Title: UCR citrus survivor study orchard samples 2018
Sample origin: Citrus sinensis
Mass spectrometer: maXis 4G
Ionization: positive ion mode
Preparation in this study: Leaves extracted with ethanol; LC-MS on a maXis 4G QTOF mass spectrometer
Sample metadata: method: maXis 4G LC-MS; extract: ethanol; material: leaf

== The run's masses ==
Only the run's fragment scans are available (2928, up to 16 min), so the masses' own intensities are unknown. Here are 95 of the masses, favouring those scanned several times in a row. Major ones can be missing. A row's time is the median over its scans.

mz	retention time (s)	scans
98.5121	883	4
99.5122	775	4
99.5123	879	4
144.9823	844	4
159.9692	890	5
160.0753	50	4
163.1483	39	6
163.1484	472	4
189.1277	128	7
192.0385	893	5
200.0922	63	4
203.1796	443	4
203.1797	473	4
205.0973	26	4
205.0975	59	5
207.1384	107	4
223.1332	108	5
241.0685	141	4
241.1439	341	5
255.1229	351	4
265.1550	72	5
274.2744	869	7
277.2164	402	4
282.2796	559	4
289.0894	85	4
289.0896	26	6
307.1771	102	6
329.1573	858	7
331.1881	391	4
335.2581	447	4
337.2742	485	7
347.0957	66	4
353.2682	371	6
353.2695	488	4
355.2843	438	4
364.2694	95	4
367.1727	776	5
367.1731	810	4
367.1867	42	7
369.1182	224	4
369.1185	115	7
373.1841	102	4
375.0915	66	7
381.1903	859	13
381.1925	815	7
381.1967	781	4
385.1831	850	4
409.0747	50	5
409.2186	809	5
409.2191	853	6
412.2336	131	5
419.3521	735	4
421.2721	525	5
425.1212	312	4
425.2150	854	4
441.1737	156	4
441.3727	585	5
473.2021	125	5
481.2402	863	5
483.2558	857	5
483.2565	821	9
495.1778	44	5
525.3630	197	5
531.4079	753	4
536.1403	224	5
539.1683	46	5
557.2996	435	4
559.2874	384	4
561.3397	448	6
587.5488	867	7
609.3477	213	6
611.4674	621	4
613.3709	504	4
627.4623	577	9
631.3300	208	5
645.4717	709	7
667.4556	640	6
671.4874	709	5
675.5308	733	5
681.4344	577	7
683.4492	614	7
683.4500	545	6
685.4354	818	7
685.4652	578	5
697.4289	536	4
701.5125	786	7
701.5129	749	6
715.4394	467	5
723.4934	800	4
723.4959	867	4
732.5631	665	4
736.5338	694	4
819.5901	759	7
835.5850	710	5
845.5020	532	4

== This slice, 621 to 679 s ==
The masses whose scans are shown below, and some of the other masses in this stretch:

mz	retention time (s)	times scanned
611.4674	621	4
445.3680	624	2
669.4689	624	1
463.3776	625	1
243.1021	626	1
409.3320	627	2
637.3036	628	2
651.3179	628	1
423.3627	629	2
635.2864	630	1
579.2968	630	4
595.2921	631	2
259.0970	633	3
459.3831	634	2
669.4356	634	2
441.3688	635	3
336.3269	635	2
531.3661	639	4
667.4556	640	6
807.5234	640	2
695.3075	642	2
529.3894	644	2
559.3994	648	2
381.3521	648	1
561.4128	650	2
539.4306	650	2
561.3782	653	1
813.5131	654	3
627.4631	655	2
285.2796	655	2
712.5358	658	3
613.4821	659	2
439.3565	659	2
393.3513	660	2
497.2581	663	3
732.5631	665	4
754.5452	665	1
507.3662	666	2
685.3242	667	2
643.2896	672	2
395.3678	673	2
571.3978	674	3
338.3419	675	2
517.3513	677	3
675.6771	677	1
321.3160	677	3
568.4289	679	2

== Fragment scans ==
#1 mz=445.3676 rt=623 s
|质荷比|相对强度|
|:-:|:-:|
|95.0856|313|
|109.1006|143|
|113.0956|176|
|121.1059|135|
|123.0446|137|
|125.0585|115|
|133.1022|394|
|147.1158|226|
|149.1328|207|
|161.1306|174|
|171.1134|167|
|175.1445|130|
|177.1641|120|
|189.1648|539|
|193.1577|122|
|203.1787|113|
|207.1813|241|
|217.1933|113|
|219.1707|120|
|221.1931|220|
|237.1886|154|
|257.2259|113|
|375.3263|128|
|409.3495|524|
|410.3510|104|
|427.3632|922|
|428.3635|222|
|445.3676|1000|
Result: The ion is C29H49O3+.

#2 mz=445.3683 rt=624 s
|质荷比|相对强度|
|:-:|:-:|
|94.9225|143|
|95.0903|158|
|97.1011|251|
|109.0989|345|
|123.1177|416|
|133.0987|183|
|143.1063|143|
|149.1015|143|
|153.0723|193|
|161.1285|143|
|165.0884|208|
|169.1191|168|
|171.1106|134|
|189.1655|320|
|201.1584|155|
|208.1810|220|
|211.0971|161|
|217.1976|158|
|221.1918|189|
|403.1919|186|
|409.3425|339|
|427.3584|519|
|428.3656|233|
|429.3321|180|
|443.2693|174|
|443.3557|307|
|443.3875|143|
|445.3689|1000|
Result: The ion is C29H49O3+.

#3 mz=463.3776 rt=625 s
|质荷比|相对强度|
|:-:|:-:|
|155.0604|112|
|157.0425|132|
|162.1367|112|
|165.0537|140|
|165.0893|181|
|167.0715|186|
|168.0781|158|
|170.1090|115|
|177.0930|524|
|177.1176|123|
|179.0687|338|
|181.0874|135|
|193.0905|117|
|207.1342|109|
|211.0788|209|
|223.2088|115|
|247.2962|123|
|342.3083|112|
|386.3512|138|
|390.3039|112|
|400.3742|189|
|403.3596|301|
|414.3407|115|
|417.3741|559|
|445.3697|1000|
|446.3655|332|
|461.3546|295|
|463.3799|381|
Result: Ion formula probably C29H51O4+.

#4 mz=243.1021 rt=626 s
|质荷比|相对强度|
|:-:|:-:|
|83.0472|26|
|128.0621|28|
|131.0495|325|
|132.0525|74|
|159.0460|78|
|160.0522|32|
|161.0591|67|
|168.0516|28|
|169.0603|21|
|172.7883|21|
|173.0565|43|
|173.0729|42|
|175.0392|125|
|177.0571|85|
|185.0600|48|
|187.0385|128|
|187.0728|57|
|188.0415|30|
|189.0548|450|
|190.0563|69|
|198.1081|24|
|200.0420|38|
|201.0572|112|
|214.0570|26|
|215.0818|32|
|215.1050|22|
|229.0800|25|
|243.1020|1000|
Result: The ion is C15H15O3+. A better scan would help confirm this.
Annotated peaks: 243.1020 = C15H15O3+ (precursor); 189.0548 = C11H9O3+ loss of C4H6; 187.0385 = C11H7O3+ loss of C4H8; 185.0600 = C12H9O2+ loss of C3H6O; 175.0392 = C10H7O3+ loss of C5H8; 161.0591 = C10H9O2+ loss of C5H6O; 131.0495 = C9H7O+

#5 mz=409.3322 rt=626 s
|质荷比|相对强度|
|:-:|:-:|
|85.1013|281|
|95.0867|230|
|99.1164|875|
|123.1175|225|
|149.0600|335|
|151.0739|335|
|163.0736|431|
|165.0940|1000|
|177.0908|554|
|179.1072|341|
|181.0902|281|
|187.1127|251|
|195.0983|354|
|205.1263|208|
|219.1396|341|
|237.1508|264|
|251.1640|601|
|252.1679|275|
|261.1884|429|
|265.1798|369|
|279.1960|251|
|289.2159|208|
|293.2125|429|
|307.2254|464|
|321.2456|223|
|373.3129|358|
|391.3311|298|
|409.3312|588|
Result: Ion formula probably C25H45O4+. A better scan would help confirm this.

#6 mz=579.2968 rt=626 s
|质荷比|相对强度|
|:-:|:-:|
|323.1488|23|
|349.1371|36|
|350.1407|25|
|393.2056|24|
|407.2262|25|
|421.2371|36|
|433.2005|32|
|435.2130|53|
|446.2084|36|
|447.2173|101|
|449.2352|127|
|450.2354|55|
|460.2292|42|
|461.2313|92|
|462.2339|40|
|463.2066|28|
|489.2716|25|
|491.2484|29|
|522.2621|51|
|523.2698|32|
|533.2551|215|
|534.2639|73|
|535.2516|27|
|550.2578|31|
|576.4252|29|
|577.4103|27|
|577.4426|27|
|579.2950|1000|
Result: Ion formula probably C35H39N4O4+. Likely class: Tetrapyrroles and derivatives.
Annotated peaks: 579.2950 = C35H39N4O4+ (precursor); 550.2578 = C33H34N4O4+•; 533.2551 = C33H33N4O3+ loss of C2H6O; 523.2698 = C32H35N4O3+ loss of C3H4O; 461.2313 = C27H31N3O4+•; 447.2173 = C29H27N4O+; 446.2084 = C26H28N3O4+; 433.2005 = C28H25N4O+; 393.2056 = C25H29O4+; 350.1407 = C24H18N2O+•
Structure candidates for C35H38N4O4 [M+H]+, most likely first: C=C1C(=O)c2c(C)c3cc4nc(cc5nc(cc6[nH]c(c1c2[nH]3)C(CCC(=O)OC)C6C)C(C)=C5C(C)O)C(C)=C4CC: 14%; C=C1C(=O)c2c(C)c3cc4nc(cc5nc(cc6[nH]c(c1c2[nH]3)C(CCC(=O)OC)C6C)C(C)=C5COC)C(C)=C4CC: 8%; not listed: 78%

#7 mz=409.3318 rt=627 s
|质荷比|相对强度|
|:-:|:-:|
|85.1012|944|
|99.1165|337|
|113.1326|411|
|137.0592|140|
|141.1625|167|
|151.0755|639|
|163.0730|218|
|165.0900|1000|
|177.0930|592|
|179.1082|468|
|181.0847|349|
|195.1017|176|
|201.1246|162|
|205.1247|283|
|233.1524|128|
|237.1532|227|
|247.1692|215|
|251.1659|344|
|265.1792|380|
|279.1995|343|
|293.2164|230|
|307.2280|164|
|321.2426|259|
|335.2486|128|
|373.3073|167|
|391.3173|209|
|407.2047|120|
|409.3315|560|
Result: Ion formula probably C25H45O4+. A better scan would help confirm this.

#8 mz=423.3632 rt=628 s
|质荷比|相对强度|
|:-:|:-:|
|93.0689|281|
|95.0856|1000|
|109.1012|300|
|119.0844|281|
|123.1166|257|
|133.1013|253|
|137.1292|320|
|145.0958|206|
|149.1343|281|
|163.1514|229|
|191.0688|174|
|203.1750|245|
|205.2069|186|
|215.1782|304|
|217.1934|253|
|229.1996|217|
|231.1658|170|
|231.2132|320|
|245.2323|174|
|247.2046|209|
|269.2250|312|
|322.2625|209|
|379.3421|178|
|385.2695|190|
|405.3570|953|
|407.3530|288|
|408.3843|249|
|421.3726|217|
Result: Ion formula probably C30H47O+. A better scan would help confirm this.

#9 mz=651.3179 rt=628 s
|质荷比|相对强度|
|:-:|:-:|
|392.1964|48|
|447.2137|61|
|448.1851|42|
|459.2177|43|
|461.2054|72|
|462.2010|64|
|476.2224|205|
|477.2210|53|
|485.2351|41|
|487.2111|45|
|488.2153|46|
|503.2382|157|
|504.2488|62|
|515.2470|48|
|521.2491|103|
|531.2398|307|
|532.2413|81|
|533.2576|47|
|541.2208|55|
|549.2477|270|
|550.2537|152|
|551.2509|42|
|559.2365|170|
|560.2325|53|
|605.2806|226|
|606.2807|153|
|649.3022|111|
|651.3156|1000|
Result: C38H43N4O6+; most likely C38H42N4O6 as [M+H]+. No structure assigned. Likely class: Tetrapyrroles and derivatives.
Annotated peaks: 651.3156 = C38H43N4O6+ (precursor); 560.2325 = C35H32N2O5+•; 559.2365 = C36H33NO5+•; 549.2477 = C33H33N4O4+; 541.2208 = C31H31N3O6+•; 533.2576 = C35H35NO4+•; 531.2398 = C33H31N4O3+; 515.2470 = C35H33NO3+•; 504.2488 = C29H34N3O5+; 477.2210 = C36H29O+; 476.2224 = C32H30NO3+; 462.2010 = C26H28N3O5+; 461.2054 = C27H29N2O5+; 448.1851 = C25H26N3O5+; 447.2137 = C26H29N3O4+•; 392.1964 = C23H26N3O3+
Structure candidates for C38H42N4O6 [M+H]+, most likely first: C=Cc1c2[nH]c(c1C)C=C1NC(=C3c4[nH]c(c(C)c4C(=O)C3C(=O)OC)C=c3[nH]c(c(C=O)c3CC)=C2)C(CCC(=O)OCCC)C1C: 13%; CCc1c(C)c2cc3[nH]c(cc4nc(c5c6nc(cc1[nH]2)C(C)=C6C1(C5)OCCO1)C(CCC(=O)OC)C4C)c(C)c3C=CC(=O)OC: 4%; not listed: 83%

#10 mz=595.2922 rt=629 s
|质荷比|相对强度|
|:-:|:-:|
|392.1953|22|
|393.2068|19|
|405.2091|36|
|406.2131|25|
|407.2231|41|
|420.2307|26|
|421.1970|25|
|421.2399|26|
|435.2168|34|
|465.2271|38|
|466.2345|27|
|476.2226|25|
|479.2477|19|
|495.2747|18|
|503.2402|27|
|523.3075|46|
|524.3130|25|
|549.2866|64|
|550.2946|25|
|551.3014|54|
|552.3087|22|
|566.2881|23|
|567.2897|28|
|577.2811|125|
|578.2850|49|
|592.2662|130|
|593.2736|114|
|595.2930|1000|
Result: C35H39N4O5+; most likely C35H38N4O5 as [M+H]+. No structure assigned.
Annotated peaks: 595.2930 = C35H39N4O5+ (precursor); 577.2811 = C35H37N4O4+ loss of H2O; 566.2881 = C34H38N4O4+•; 551.3014 = C34H39N4O3+ loss of CO2; 550.2946 = C34H38N4O3+•; 549.2866 = C34H37N4O3+ loss of CH2O2; 523.3075 = C33H39N4O2+ loss of C2O3; 503.2402 = C29H33N3O5+•; 495.2747 = C31H35N4O2+; 476.2226 = C32H30NO3+; 466.2345 = C26H32N3O5+; 465.2271 = C29H29N4O2+; 406.2131 = C24H28N3O3+; 405.2091 = C29H27NO+•; 392.1953 = C23H26N3O3+

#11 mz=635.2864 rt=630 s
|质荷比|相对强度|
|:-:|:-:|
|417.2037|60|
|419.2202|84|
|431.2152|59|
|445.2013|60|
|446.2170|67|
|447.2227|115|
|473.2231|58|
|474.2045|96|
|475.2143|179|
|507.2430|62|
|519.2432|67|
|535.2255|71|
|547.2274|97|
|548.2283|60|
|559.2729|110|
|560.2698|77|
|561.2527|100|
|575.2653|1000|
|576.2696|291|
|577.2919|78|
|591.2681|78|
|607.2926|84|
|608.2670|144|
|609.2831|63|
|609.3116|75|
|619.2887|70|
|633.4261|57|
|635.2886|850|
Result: C37H39N4O6+; most likely C37H38N4O6 as [M+H]+. No structure assigned. A better scan would help confirm this.
Annotated peaks: 635.2886 = C37H39N4O6+ (precursor); 607.2926 = C36H39N4O5+ loss of CO; 575.2653 = C35H35N4O4+ loss of C2H4O2; 561.2527 = C36H35NO5+•; 507.2430 = C36H31N2O+; 473.2231 = C32H29N2O2+; 447.2227 = C22H31N4O6+; 417.2037 = C22H29N2O6+

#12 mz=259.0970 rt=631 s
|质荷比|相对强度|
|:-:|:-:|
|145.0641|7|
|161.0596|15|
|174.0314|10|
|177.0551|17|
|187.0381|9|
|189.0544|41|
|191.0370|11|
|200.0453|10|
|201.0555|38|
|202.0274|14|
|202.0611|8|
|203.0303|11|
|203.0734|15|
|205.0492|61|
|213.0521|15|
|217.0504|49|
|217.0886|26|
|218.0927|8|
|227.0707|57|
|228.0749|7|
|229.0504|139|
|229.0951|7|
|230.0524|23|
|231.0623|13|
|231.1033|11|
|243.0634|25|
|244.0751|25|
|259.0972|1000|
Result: C15H15O4+; most likely C15H14O4 as [M+H]+. No structure assigned.
Annotated peaks: 259.0972 = C15H15O4+ (precursor); 229.0504 = C13H9O4+ loss of C2H6; 227.0707 = C14H11O3+ loss of CH4O; 217.0504 = C12H9O4+ loss of C3H6; 205.0492 = C11H9O4+ loss of C4H6; 201.0555 = C12H9O3+ loss of C3H6O; 189.0544 = C11H9O3+ loss of C4H6O; 187.0381 = C11H7O3+ loss of C4H8O; 177.0551 = C10H9O3+ loss of C5H6O; 161.0596 = C10H9O2+ loss of C5H6O2; 145.0641 = C10H9O+
Structure candidates for C15H14O4 [M+H]+, most likely first: Xanthoxyletin, COc1c2c(cc3oc(=O)ccc13)OC(C)(C)C=C2: 24%; 5-Methoxyseselin, COc1cc2c(c3oc(=O)ccc13)C=CC(C)(C)O2: 7%; not listed: 69%

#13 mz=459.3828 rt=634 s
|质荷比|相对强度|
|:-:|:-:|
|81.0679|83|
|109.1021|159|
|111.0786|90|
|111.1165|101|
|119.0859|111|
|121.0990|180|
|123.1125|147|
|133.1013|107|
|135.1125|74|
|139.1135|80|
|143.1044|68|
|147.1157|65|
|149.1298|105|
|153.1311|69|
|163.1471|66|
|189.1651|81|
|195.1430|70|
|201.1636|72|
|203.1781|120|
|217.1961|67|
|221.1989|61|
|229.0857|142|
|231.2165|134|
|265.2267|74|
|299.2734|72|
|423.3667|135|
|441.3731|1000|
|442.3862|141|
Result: The ion is C30H51O3+.
Annotated peaks: 441.3731 = C30H49O2+ loss of H2O; 299.2734 = C22H35+; 201.1636 = C15H21+; 133.1013 = C10H13+; 119.0859 = C9H11+; 111.1165 = C8H15+; 109.1021 = C8H13+

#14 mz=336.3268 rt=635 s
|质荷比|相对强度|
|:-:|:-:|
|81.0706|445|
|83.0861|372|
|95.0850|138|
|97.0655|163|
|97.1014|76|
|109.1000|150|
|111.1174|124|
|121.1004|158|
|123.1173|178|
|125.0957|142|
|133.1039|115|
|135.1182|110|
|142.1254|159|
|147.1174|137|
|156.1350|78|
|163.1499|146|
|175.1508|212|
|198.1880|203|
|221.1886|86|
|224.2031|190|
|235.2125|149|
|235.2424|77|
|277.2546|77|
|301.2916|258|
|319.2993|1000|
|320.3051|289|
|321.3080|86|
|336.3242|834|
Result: The ion is C22H42NO+.
Annotated peaks: 336.3242 = C22H42NO+ (precursor); 319.2993 = C22H39O+ loss of NH3; 235.2424 = C17H31+; 147.1174 = C11H15+; 125.0957 = C8H13O+; 123.1173 = C9H15+; 121.1004 = C9H13+; 111.1174 = C8H15+; 97.1014 = C7H13+; 97.0655 = C6H9O+; 95.0850 = C7H11+; 83.0861 = C6H11+; 81.0706 = C6H9+

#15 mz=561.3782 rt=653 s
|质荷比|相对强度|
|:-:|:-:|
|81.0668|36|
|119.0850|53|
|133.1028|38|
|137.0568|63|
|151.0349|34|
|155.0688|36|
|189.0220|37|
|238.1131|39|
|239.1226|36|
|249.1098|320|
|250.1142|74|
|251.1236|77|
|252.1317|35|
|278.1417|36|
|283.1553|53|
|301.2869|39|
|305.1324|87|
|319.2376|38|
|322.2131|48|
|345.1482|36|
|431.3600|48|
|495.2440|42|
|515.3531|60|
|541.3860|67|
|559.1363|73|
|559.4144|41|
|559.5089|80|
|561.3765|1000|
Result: By mass alone: 119.0850 C9H11+.

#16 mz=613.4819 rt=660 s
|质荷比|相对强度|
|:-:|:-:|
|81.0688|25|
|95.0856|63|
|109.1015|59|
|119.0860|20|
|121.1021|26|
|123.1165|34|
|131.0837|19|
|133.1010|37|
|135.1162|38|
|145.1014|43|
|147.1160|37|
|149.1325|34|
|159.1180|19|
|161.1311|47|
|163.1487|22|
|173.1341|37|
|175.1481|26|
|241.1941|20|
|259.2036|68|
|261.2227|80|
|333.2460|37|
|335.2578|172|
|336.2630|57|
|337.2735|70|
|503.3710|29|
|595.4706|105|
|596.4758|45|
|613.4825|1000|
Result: C39H65O5+; most likely C39H64O5 as [M+H]+. No structure assigned. Likely class: Glycerolipids.
Annotated peaks: 613.4825 = C39H65O5+ (precursor); 595.4706 = C39H63O4+ loss of H2O; 503.3710 = C31H51O5+; 337.2735 = C21H37O3+; 335.2578 = C21H35O3+; 241.1941 = C18H25+; 175.1481 = C13H19+; 163.1487 = C12H19+; 149.1325 = C11H17+; 147.1160 = C11H15+; 145.1014 = C11H13+; 135.1162 = C10H15+; 133.1010 = C10H13+; 123.1165 = C9H15+; 121.1021 = C9H13+; 119.0860 = C9H11+; 109.1015 = C8H13+; 95.0856 = C7H11+

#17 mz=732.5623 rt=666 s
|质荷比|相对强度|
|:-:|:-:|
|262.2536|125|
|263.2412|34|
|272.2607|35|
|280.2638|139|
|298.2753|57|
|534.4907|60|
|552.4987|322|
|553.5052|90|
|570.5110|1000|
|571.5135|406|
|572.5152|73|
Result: C40H78NO10+; most likely C40H77NO10 as [M+H]+. No structure assigned. Likely class: Sphingolipids.
Annotated peaks: 570.5110 = C34H68NO5+; 552.4987 = C34H66NO4+; 298.2753 = C18H36NO2+; 280.2638 = C18H34NO+; 262.2536 = C18H32N+

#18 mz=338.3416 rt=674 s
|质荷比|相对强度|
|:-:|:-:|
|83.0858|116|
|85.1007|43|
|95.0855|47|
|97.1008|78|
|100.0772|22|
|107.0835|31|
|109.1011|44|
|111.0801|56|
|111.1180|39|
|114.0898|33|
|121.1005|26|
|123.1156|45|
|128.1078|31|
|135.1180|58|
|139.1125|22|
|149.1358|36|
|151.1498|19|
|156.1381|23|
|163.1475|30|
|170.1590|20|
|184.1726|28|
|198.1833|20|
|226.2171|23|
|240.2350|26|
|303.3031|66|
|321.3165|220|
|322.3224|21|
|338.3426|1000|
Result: C22H44NO+; most likely C22H43NO as [M+H]+. No structure assigned. Likely class: Fatty Acyls.
Annotated peaks: 338.3426 = C22H44NO+ (precursor); 321.3165 = C22H41O+ loss of NH3; 226.2171 = C14H28NO+; 163.1475 = C12H19+; 156.1381 = C9H18NO+; 139.1125 = C9H15O+; 128.1078 = C7H14NO+; 121.1005 = C9H13+; 111.0801 = C7H11O+; 109.1011 = C8H13+; 97.1008 = C7H13+; 95.0855 = C7H11+; 85.1007 = C6H13+; 83.0858 = C6H11+

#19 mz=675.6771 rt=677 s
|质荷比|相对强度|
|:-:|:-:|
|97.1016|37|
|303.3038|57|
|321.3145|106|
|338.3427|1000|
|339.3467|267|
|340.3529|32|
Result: The ion is C44H87N2O2+. Likely class: Fatty Acyls.
Annotated peaks: 338.3427 = C22H44NO+; 321.3145 = C22H41O+; 303.3038 = C22H39+

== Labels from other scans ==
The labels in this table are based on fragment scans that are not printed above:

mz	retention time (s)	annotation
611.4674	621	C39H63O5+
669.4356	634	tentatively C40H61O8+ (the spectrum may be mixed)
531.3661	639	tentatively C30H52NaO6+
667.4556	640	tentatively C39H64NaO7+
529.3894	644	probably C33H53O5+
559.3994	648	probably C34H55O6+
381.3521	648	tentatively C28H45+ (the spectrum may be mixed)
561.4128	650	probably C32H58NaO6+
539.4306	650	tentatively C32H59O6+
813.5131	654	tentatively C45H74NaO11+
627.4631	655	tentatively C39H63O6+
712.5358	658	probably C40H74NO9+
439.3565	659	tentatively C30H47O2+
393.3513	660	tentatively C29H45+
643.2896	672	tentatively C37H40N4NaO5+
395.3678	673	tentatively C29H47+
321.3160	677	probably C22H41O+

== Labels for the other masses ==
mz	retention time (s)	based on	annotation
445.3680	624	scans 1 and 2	probably C29H49O3+
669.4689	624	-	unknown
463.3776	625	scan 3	tentatively C29H51O4+
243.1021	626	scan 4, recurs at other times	probably C15H15O3+ (perhaps background, or a peak's tail)
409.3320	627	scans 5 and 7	tentatively C25H45O4+
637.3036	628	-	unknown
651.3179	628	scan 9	probably C38H42N4O6 [M+H]+
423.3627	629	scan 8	tentatively C30H47O+
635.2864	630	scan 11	probably C37H38N4O6 [M+H]+
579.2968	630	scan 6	tentatively C35H39N4O4+
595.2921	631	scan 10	probably C35H38N4O5 [M+H]+
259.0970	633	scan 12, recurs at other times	probably C15H14O4 [M+H]+ (perhaps background, or a peak's tail)
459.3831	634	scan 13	C30H51O3+
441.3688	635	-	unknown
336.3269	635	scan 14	C22H42NO+
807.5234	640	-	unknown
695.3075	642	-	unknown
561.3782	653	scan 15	unknown
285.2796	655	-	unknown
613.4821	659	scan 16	probably C39H64O5 [M+H]+
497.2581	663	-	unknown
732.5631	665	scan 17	probably C40H77NO10 [M+H]+
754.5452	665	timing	probably [M+Na]+ of the molecule that gives 732.5631 (C40H77NO10)
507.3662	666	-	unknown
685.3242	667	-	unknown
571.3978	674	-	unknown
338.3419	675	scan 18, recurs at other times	probably C22H43NO [M+H]+ (perhaps background, or a peak's tail)
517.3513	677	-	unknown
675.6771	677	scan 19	C44H87N2O2+
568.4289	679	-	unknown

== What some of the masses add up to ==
- At 665 s, 2 masses probably come from one molecule, C40H77NO10: 732.5631 [M+H]+ and 754.5452 [M+Na]+.